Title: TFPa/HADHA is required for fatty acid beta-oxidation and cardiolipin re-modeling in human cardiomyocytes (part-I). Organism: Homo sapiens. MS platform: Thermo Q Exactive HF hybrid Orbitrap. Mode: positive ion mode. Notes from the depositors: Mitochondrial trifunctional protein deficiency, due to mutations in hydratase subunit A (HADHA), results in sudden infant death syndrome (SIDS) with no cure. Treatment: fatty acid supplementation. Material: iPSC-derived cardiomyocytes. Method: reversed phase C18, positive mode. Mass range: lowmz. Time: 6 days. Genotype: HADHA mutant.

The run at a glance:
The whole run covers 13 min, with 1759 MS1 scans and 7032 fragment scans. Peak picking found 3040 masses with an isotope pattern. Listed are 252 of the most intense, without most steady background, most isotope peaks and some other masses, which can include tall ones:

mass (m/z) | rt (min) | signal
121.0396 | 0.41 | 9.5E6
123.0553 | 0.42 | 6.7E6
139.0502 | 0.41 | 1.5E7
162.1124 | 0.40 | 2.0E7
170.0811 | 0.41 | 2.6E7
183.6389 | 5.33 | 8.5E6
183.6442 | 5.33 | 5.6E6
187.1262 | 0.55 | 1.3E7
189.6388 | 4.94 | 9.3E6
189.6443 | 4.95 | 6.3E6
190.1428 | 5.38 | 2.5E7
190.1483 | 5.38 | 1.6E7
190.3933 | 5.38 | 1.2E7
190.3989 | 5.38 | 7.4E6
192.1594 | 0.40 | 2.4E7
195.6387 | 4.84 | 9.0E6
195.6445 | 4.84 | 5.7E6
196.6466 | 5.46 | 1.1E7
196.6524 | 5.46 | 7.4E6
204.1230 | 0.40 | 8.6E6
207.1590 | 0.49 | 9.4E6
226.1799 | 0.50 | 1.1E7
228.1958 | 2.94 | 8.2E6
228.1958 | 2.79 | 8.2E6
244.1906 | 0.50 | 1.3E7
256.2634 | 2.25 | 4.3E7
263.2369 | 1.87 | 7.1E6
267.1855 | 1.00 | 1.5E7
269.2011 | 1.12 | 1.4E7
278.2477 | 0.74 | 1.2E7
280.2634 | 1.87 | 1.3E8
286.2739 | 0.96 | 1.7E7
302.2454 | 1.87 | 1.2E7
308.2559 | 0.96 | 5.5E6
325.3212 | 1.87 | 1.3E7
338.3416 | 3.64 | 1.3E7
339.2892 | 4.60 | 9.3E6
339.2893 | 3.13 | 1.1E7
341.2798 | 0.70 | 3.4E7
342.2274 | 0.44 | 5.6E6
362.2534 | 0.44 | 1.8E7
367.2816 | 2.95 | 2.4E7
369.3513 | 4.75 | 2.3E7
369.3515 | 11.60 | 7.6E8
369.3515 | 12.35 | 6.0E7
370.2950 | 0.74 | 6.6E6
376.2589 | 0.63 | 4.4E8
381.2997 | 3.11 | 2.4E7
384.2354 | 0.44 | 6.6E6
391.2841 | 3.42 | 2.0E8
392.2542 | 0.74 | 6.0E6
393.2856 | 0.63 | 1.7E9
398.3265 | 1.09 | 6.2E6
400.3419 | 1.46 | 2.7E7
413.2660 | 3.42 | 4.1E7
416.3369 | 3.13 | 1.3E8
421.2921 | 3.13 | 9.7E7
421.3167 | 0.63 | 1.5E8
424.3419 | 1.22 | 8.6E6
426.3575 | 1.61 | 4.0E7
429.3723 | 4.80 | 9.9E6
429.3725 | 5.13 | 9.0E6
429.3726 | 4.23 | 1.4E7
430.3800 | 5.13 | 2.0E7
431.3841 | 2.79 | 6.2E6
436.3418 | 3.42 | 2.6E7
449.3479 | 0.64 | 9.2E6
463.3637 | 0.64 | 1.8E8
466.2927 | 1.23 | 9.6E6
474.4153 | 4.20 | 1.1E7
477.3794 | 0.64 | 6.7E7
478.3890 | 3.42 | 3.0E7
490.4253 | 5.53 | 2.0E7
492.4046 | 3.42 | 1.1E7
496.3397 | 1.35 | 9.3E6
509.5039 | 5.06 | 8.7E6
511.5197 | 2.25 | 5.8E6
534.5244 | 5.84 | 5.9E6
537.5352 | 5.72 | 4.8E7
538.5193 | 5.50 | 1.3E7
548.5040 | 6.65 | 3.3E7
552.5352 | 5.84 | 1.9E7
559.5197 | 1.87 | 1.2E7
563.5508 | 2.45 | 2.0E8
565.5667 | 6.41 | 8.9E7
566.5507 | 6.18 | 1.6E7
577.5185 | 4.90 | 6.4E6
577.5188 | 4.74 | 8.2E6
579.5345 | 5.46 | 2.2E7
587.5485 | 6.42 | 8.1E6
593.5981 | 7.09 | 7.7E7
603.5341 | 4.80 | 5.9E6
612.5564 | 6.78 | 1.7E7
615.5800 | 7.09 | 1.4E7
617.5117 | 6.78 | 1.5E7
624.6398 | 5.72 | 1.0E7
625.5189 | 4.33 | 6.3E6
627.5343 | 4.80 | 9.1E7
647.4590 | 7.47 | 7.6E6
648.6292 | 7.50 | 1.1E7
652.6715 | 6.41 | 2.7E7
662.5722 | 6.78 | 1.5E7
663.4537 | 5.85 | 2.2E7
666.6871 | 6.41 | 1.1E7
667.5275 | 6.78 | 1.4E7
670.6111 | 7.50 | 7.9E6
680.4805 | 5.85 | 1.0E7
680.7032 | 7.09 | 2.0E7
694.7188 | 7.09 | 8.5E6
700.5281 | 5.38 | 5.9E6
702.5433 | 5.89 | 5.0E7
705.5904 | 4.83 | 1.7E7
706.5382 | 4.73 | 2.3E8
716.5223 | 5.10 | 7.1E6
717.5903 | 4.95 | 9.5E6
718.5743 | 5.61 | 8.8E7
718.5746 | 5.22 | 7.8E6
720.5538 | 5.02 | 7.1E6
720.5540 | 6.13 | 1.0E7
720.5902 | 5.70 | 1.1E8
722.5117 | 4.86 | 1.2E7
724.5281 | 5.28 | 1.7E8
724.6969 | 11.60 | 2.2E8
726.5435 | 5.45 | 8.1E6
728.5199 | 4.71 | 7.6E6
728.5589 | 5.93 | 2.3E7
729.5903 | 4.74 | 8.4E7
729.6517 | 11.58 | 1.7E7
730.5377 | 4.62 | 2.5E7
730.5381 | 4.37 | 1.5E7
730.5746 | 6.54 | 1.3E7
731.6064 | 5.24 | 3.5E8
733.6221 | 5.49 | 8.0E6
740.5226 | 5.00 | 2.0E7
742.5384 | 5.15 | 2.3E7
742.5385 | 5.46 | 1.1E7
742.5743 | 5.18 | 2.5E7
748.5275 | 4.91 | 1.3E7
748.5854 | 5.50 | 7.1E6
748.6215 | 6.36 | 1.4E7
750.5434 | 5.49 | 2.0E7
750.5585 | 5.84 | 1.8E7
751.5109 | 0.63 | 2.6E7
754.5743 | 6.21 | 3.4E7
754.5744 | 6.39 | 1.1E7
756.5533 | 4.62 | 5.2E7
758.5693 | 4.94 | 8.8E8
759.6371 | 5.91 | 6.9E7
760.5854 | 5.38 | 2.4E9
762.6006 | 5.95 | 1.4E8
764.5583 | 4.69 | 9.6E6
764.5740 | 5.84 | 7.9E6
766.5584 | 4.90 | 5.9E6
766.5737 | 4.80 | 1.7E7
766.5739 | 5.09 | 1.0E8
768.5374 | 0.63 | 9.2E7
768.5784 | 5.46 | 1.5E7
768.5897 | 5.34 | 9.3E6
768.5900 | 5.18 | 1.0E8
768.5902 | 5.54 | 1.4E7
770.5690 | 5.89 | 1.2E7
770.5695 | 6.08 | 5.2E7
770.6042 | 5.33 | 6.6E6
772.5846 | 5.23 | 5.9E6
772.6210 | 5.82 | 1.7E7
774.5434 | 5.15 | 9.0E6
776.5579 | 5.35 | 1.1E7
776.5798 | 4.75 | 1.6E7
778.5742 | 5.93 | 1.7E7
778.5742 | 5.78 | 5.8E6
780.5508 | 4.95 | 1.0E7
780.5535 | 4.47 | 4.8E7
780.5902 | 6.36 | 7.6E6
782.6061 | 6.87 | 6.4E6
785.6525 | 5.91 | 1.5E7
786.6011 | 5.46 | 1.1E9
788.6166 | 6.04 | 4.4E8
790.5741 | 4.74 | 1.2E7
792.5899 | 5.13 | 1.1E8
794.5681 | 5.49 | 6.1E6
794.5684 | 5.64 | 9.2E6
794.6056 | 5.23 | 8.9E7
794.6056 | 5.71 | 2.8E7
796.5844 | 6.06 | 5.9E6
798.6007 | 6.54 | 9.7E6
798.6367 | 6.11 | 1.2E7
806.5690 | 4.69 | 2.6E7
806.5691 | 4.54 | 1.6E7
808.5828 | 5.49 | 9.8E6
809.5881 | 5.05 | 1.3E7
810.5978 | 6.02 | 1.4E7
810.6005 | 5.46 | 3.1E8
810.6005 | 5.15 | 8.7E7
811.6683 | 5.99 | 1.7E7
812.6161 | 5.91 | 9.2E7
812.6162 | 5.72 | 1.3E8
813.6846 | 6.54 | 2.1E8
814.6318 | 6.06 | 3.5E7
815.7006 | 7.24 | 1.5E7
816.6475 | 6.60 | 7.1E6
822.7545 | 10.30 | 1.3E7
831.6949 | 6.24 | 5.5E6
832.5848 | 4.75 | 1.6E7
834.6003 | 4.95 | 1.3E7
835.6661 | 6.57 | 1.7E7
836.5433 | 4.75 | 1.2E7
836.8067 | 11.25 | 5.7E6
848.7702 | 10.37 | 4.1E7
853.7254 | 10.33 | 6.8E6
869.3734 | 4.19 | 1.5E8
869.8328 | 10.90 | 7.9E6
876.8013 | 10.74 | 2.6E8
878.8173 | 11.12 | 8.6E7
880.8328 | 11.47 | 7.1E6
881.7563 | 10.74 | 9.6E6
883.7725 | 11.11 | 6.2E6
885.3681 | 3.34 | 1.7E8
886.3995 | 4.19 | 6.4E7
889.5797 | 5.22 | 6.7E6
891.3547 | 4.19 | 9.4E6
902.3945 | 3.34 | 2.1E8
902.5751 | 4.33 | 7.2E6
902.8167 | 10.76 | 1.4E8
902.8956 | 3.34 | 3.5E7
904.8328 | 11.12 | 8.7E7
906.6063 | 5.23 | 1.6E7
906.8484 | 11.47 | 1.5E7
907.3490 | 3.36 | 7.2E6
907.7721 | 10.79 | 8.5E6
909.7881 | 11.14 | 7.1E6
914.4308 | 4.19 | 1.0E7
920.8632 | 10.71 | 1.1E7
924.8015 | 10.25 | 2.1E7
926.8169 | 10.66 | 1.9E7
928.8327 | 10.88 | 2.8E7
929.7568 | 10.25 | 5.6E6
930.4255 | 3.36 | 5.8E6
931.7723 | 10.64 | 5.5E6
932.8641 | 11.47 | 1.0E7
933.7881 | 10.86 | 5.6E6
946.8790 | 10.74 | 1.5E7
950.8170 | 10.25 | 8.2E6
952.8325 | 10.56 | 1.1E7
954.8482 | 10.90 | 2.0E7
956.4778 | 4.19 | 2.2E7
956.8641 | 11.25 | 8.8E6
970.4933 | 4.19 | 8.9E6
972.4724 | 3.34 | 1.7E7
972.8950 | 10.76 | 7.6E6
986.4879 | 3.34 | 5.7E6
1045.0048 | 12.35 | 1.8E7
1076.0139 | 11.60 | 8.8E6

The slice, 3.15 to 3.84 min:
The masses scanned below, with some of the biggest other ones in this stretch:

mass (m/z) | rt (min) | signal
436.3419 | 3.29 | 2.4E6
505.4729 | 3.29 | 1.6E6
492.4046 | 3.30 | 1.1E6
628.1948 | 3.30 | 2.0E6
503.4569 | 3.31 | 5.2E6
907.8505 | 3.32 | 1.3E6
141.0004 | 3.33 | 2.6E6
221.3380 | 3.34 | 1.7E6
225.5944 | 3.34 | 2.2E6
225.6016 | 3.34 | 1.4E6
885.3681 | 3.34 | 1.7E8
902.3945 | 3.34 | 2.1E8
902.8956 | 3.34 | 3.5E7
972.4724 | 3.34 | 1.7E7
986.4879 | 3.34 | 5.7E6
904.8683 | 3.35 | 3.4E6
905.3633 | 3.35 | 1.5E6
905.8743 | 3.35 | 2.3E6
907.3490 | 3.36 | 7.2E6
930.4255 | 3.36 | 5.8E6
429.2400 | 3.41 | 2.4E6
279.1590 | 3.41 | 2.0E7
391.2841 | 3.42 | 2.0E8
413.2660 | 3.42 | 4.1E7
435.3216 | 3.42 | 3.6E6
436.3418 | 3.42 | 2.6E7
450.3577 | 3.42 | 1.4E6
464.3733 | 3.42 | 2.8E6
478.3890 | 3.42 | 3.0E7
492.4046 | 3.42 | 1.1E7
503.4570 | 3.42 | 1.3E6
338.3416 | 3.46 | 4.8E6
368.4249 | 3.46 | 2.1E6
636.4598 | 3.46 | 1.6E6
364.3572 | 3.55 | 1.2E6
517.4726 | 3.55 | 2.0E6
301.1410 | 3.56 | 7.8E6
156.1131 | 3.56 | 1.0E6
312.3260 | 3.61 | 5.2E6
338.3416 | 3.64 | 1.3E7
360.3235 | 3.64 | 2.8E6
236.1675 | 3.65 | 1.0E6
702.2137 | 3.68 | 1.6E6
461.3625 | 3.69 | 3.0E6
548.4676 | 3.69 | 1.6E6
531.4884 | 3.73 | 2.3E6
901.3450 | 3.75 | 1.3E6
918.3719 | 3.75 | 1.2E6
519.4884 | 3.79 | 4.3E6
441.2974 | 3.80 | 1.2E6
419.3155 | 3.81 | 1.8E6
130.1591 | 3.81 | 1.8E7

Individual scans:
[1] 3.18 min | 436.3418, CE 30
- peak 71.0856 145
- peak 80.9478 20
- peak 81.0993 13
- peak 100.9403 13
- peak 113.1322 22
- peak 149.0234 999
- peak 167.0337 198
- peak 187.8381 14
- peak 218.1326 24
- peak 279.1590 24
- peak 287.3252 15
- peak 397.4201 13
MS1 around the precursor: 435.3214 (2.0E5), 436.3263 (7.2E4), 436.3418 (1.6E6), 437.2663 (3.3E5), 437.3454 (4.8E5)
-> Ion C26H46NO4+, likely [M+NH4]+ of C26H42O4; structure open. Likely class: Benzene and substituted derivatives.
Candidates for C26H42O4 [M+NH4]+, with the chance of each:
  Dinonyl phthalate, CCCCCCCCCOC(=O)c1ccccc1C(=O)OCCCCCCCCC (11%)
  Octyl decyl phthalate, CCCCCCCCCCOC(=O)c1ccccc1C(=O)OCCCCCCCC (5%)
  1-O-heptyl 2-O-undecyl benzene-1,2-dicarboxylate, CCCCCCCCCCCOC(=O)c1ccccc1C(=O)OCCCCCCC (4%)
  bis(2-ethylheptyl) benzene-1,2-dicarboxylate, CCCCCC(CC)COC(=O)c1ccccc1C(=O)OCC(CC)CCCCC (3%)
  something else (77%)

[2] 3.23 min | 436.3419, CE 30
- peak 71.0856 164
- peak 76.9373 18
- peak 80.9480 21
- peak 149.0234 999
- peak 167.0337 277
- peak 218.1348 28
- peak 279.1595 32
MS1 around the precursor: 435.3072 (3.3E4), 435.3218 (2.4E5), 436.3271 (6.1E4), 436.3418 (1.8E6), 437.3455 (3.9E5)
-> Ion C26H46NO4+, likely [M+NH4]+ of C26H42O4; structure open. Likely class: Benzene and substituted derivatives.
Candidates for C26H42O4 [M+NH4]+, with the chance of each:
  Dinonyl phthalate, CCCCCCCCCOC(=O)c1ccccc1C(=O)OCCCCCCCCC (11%)
  Octyl decyl phthalate, CCCCCCCCCCOC(=O)c1ccccc1C(=O)OCCCCCCCC (5%)
  1-O-heptyl 2-O-undecyl benzene-1,2-dicarboxylate, CCCCCCCCCCCOC(=O)c1ccccc1C(=O)OCCCCCCC (4%)
  bis(2-ethylheptyl) benzene-1,2-dicarboxylate, CCCCCC(CC)COC(=O)c1ccccc1C(=O)OCC(CC)CCCCC (3%)
  something else (77%)

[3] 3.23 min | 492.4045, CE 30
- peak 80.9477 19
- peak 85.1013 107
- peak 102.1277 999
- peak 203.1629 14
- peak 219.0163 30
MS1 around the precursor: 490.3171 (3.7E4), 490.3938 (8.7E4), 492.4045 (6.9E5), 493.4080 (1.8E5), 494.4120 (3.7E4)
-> Ion formula probably C30H54NO4+.

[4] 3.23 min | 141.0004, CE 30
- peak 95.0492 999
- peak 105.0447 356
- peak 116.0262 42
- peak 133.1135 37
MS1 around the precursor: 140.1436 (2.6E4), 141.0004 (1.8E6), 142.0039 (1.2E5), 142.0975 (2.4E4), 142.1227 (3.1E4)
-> Composition C6H5O2S+; not identified further. A better scan would help confirm this. Some main peaks are unassigned, so the spectrum may be mixed.

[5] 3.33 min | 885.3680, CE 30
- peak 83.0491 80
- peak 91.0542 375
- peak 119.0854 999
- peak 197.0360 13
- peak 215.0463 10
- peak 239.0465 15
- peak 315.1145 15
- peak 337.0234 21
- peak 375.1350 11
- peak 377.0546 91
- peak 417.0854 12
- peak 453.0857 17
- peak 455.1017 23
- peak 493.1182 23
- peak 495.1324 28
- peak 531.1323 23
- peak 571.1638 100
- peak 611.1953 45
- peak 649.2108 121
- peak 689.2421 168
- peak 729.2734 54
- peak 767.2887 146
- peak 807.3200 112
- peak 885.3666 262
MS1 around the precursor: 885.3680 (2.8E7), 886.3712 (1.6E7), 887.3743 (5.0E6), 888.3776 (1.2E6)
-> Mass differences fit C6H6 to 807.3200. Tentatively CC(C)(c1ccccc1)c1ccc(OP2(=O)OCC3(CO2)COP(=O)(Oc2ccc(C(C)(C)c4ccccc4)cc2C(C)(C)c2ccccc2)OC3)c(C(C)(C)c2ccccc2)c1 (C53H58O8P2, [M+H]+).
Candidates for C53H58O8P2 [M+H]+, with the chance of each:
  CC(C)(c1ccccc1)c1ccc(OP2(=O)OCC3(CO2)COP(=O)(Oc2ccc(C(C)(C)c4ccccc4)cc2C(C)(C)c2ccccc2)OC3)c(C(C)(C)c2ccccc2)c1 (57%)
  something else (43%)

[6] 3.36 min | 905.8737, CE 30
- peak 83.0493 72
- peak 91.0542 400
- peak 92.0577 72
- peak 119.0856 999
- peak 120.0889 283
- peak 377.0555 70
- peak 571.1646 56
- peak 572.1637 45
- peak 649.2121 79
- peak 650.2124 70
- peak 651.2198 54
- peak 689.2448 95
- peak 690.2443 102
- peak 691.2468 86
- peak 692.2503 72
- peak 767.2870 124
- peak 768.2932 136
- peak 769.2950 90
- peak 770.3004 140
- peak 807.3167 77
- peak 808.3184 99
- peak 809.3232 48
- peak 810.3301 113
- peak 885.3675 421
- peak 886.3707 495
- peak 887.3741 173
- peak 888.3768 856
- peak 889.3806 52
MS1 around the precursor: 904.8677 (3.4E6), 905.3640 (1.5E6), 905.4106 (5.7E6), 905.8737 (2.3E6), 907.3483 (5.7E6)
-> Low-mass fragments fit 119.0856 C9H11+, 91.0542 C7H7+, 83.0493 C5H7O+. Often a marker: 91.0542 (benzyl or tropylium); isomers are possible. No formula scored well. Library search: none. The spectrum may be mixed.

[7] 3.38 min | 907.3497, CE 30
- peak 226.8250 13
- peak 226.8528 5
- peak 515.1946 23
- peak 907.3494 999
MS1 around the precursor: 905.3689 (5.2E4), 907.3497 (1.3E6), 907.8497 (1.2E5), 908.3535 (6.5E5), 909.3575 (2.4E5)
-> Elutes with scan 5, and the two masses fit one molecule, C53H58O8P2, as [M+H]+ there and [M+Na]+ here. Tentatively CC(C)(c1ccccc1)c1ccc(OP2(=O)OCC3(CO2)COP(=O)(Oc2ccc(C(C)(C)c4ccccc4)cc2C(C)(C)c2ccccc2)OC3)c(C(C)(C)c2ccccc2)c1 (C53H58O8P2, [M+Na]+). This ion alone may not settle the call.

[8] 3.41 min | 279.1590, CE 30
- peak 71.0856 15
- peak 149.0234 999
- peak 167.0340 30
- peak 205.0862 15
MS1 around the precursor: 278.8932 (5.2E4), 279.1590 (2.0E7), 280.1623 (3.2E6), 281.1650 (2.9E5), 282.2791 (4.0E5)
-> Tentatively MEHP, CCCCC(CC)COC(=O)c1ccccc1C(=O)O (C16H22O4, [M+H]+). Likely class: Benzene and substituted derivatives.
Candidates for C16H22O4 [M+H]+, with the chance of each:
  MEHP, CCCCC(CC)COC(=O)c1ccccc1C(=O)O (66%)
  Octyl hydrogen phthalate, CCCCCCCCOC(=O)c1ccccc1C(=O)O (4%)
  something else (30%)

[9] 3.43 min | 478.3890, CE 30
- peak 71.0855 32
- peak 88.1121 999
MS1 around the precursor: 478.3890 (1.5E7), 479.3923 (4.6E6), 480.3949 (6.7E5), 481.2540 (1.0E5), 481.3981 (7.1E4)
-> Ion formula probably C29H52NO4+.

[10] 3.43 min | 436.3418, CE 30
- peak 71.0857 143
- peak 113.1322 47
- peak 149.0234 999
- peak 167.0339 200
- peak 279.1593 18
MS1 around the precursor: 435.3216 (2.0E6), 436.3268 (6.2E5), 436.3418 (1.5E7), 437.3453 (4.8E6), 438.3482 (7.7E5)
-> Ion C26H46NO4+, likely [M+NH4]+ of C26H42O4; structure open. Likely class: Benzene and substituted derivatives.
Candidates for C26H42O4 [M+NH4]+, with the chance of each:
  Dinonyl phthalate, CCCCCCCCCOC(=O)c1ccccc1C(=O)OCCCCCCCCC (11%)
  Octyl decyl phthalate, CCCCCCCCCCOC(=O)c1ccccc1C(=O)OCCCCCCCC (5%)
  1-O-heptyl 2-O-undecyl benzene-1,2-dicarboxylate, CCCCCCCCCCCOC(=O)c1ccccc1C(=O)OCCCCCCC (4%)
  bis(2-ethylheptyl) benzene-1,2-dicarboxylate, CCCCCC(CC)COC(=O)c1ccccc1C(=O)OCC(CC)CCCCC (3%)
  something else (77%)

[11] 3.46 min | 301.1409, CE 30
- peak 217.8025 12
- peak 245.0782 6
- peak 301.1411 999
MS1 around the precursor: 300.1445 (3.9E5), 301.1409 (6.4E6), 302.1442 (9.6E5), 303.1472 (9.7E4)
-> Mass differences fit C4H8 to 245.0782. Composition C16H22NaO4+; not identified further. A better scan would help confirm this.

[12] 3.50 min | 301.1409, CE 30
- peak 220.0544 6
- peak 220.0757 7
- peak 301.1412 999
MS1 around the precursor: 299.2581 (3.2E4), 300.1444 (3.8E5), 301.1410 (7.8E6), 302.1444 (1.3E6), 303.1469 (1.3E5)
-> Composition C16H22NaO4+; not identified further. A better scan would help confirm this.

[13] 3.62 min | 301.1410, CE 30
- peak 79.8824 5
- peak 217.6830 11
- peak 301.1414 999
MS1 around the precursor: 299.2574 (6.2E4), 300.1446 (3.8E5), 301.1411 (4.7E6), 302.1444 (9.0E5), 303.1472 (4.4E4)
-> Ion formula probably C16H22NaO4+. A better scan would help confirm this.

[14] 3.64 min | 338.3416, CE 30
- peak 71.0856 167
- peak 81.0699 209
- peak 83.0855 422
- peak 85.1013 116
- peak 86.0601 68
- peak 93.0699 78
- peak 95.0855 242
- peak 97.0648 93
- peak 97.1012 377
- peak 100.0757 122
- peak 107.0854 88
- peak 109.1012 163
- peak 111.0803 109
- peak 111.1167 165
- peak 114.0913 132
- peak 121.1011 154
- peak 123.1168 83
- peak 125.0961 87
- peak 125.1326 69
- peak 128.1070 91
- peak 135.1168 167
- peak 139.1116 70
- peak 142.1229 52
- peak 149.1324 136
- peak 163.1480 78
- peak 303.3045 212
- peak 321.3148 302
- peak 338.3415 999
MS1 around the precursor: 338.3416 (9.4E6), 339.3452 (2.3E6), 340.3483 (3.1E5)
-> Mass differences fit NH3 to 321.3148, H2O + NH3 to 303.3045. Ion C22H44NO+, likely [M+H]+ of C22H43NO; structure open. Likely class: Fatty Acyls.

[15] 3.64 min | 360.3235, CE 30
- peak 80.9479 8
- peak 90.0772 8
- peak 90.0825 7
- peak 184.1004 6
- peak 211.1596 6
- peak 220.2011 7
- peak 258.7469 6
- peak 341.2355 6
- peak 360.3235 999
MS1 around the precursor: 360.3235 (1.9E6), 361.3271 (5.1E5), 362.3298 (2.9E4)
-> Comes out with scan 14, and the two masses fit one molecule, C22H43NO, as [M+H]+ there and [M+Na]+ here. So this ion is probably C22H43NNaO+.

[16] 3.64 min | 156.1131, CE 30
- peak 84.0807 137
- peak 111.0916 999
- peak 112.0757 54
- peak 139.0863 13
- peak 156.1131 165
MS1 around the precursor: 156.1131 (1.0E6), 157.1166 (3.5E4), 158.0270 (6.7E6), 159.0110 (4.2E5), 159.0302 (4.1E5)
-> Mass differences fit CH3NO to 111.0916. Ion C7H14N3O+, likely [M+H]+ of C7H13N3O; structure open. Likely class: Carboxylic acids and derivatives.

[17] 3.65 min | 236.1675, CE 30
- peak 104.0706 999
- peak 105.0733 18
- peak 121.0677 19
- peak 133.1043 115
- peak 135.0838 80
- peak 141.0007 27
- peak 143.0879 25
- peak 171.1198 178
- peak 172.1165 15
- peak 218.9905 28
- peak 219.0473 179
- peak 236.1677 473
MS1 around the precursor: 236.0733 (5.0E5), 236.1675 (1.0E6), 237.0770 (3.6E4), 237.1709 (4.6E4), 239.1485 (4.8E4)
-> Low-mass fragments fit 104.0706 C4H10NO2+. Candidate ion formulas, none certain: C11H26NO2S+ 0.72. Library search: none.

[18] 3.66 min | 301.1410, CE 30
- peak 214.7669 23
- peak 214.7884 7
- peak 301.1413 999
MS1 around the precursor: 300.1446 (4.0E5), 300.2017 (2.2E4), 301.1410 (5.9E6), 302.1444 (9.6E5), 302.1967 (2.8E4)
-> Composition C16H22NaO4+; not identified further. This ion alone may not settle the call.

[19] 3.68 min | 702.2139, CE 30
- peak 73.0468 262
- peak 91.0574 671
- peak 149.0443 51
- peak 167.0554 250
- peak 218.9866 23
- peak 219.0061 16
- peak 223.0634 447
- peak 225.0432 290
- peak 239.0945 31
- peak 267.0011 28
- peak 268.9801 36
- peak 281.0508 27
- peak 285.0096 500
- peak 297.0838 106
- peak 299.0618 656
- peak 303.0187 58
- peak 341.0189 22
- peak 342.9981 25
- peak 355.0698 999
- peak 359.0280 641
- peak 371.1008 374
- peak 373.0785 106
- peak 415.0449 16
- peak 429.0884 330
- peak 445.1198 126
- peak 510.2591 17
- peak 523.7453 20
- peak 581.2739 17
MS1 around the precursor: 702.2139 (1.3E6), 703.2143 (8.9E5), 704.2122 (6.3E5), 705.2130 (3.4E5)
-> Likely siloxane background ion.

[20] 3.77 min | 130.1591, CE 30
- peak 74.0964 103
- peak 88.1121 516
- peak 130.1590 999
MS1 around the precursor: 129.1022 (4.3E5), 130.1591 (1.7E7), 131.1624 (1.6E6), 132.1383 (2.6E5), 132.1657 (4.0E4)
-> Mass differences fit C3H6 to 88.1121, C4H8 to 74.0964. Composition C8H20N+; not identified further. Likely class: Organonitrogen compounds.

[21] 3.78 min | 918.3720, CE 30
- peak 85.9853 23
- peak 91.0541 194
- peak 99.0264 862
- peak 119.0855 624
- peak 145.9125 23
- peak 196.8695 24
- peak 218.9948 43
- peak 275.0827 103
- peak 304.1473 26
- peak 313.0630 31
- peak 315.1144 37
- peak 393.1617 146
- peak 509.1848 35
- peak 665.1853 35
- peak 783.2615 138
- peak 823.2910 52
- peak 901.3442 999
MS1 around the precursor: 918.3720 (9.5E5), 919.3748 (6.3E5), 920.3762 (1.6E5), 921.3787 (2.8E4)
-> Mass differences fit NH3 to 901.3442. Low-mass fragments fit 119.0855 C9H11+, 91.0541 C7H7+. Often a marker: 91.0541 (benzyl or tropylium); isomers are possible. No formula scored well. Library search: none.

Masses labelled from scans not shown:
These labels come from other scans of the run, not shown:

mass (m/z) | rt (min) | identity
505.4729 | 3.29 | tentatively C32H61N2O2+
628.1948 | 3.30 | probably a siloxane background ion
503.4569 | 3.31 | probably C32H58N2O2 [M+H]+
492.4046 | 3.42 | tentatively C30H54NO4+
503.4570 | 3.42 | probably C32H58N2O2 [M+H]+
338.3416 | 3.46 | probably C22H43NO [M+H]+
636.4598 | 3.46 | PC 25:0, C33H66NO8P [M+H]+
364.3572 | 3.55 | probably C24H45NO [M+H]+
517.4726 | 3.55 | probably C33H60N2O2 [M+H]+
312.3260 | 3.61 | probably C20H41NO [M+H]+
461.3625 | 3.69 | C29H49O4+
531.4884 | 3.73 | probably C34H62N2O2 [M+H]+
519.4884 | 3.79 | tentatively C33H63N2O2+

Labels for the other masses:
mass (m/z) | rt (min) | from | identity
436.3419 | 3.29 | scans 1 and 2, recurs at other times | probably C26H42O4 [M+NH4]+ (perhaps background, or a peak's tail)
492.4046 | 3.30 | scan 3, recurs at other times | tentatively C30H54NO4+ (perhaps background, or a peak's tail)
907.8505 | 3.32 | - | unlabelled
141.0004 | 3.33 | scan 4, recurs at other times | probably C6H5O2S+ (the spectrum may be mixed) (perhaps background, or a peak's tail)
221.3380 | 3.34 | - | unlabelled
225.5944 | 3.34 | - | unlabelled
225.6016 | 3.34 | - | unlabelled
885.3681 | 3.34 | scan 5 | tentatively CC(C)(c1ccccc1)c1ccc(OP2(=O)OCC3(CO2)COP(=O)(Oc2ccc(C(C)(C)c4ccccc4)cc2C(C)(C)c2ccccc2)OC3)c(C(C)(C)c2ccccc2)c1, C53H58O8P2 [M+H]+, usually a lab contaminant
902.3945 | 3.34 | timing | probably [M+NH4]+ of the molecule that gives 885.3681 (C53H58O8P2), usually a lab contaminant
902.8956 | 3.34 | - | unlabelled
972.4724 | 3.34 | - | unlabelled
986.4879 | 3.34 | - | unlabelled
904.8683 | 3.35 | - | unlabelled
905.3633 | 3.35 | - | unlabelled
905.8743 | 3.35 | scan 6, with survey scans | probably an isotope peak of 904.8683
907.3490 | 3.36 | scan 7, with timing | probably [M+Na]+ of the molecule that gives 885.3681 (C53H58O8P2), usually a lab contaminant
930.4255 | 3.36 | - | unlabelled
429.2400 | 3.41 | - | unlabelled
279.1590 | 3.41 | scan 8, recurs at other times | tentatively MEHP, C16H22O4 [M+H]+, usually a lab contaminant (perhaps background, or a peak's tail)
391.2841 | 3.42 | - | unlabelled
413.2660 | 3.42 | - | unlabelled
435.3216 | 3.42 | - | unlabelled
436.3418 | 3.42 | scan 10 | probably C26H42O4 [M+NH4]+
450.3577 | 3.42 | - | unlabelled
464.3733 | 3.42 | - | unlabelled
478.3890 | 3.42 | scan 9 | tentatively C29H52NO4+
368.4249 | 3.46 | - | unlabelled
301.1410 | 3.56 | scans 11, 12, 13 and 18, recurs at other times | probably C16H22NaO4+ (perhaps background, or a peak's tail)
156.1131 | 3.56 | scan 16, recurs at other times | probably C7H13N3O [M+H]+ (perhaps background, or a peak's tail)
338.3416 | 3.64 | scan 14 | probably C22H43NO [M+H]+
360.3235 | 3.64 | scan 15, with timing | probably [M+Na]+ of the molecule that gives 338.3416 (C22H43NO)
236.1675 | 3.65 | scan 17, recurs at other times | unlabelled (perhaps background, or a peak's tail)
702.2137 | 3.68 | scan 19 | probably a siloxane background ion
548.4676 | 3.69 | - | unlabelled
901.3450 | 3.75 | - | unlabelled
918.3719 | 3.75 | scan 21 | unlabelled
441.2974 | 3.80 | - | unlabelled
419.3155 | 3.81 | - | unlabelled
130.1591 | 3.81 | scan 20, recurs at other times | C8H20N+ (perhaps background, or a peak's tail)

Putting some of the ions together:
- At 3.34 min, 3 masses probably come from one molecule, tentatively CC(C)(c1ccccc1)c1ccc(OP2(=O)OCC3(CO2)COP(=O)(Oc2ccc(C(C)(C)c4ccccc4)cc2C(C)(C)c2ccccc2)OC3)c(C(C)(C)c2ccccc2)c1 (C53H58O8P2), usually a lab contaminant: 885.3681 [M+H]+, 907.3490 [M+Na]+ and 902.3945 [M+NH4]+.
- At 3.64 min, 2 masses probably come from one molecule, C22H43NO: 338.3416 [M+H]+ and 360.3235 [M+Na]+.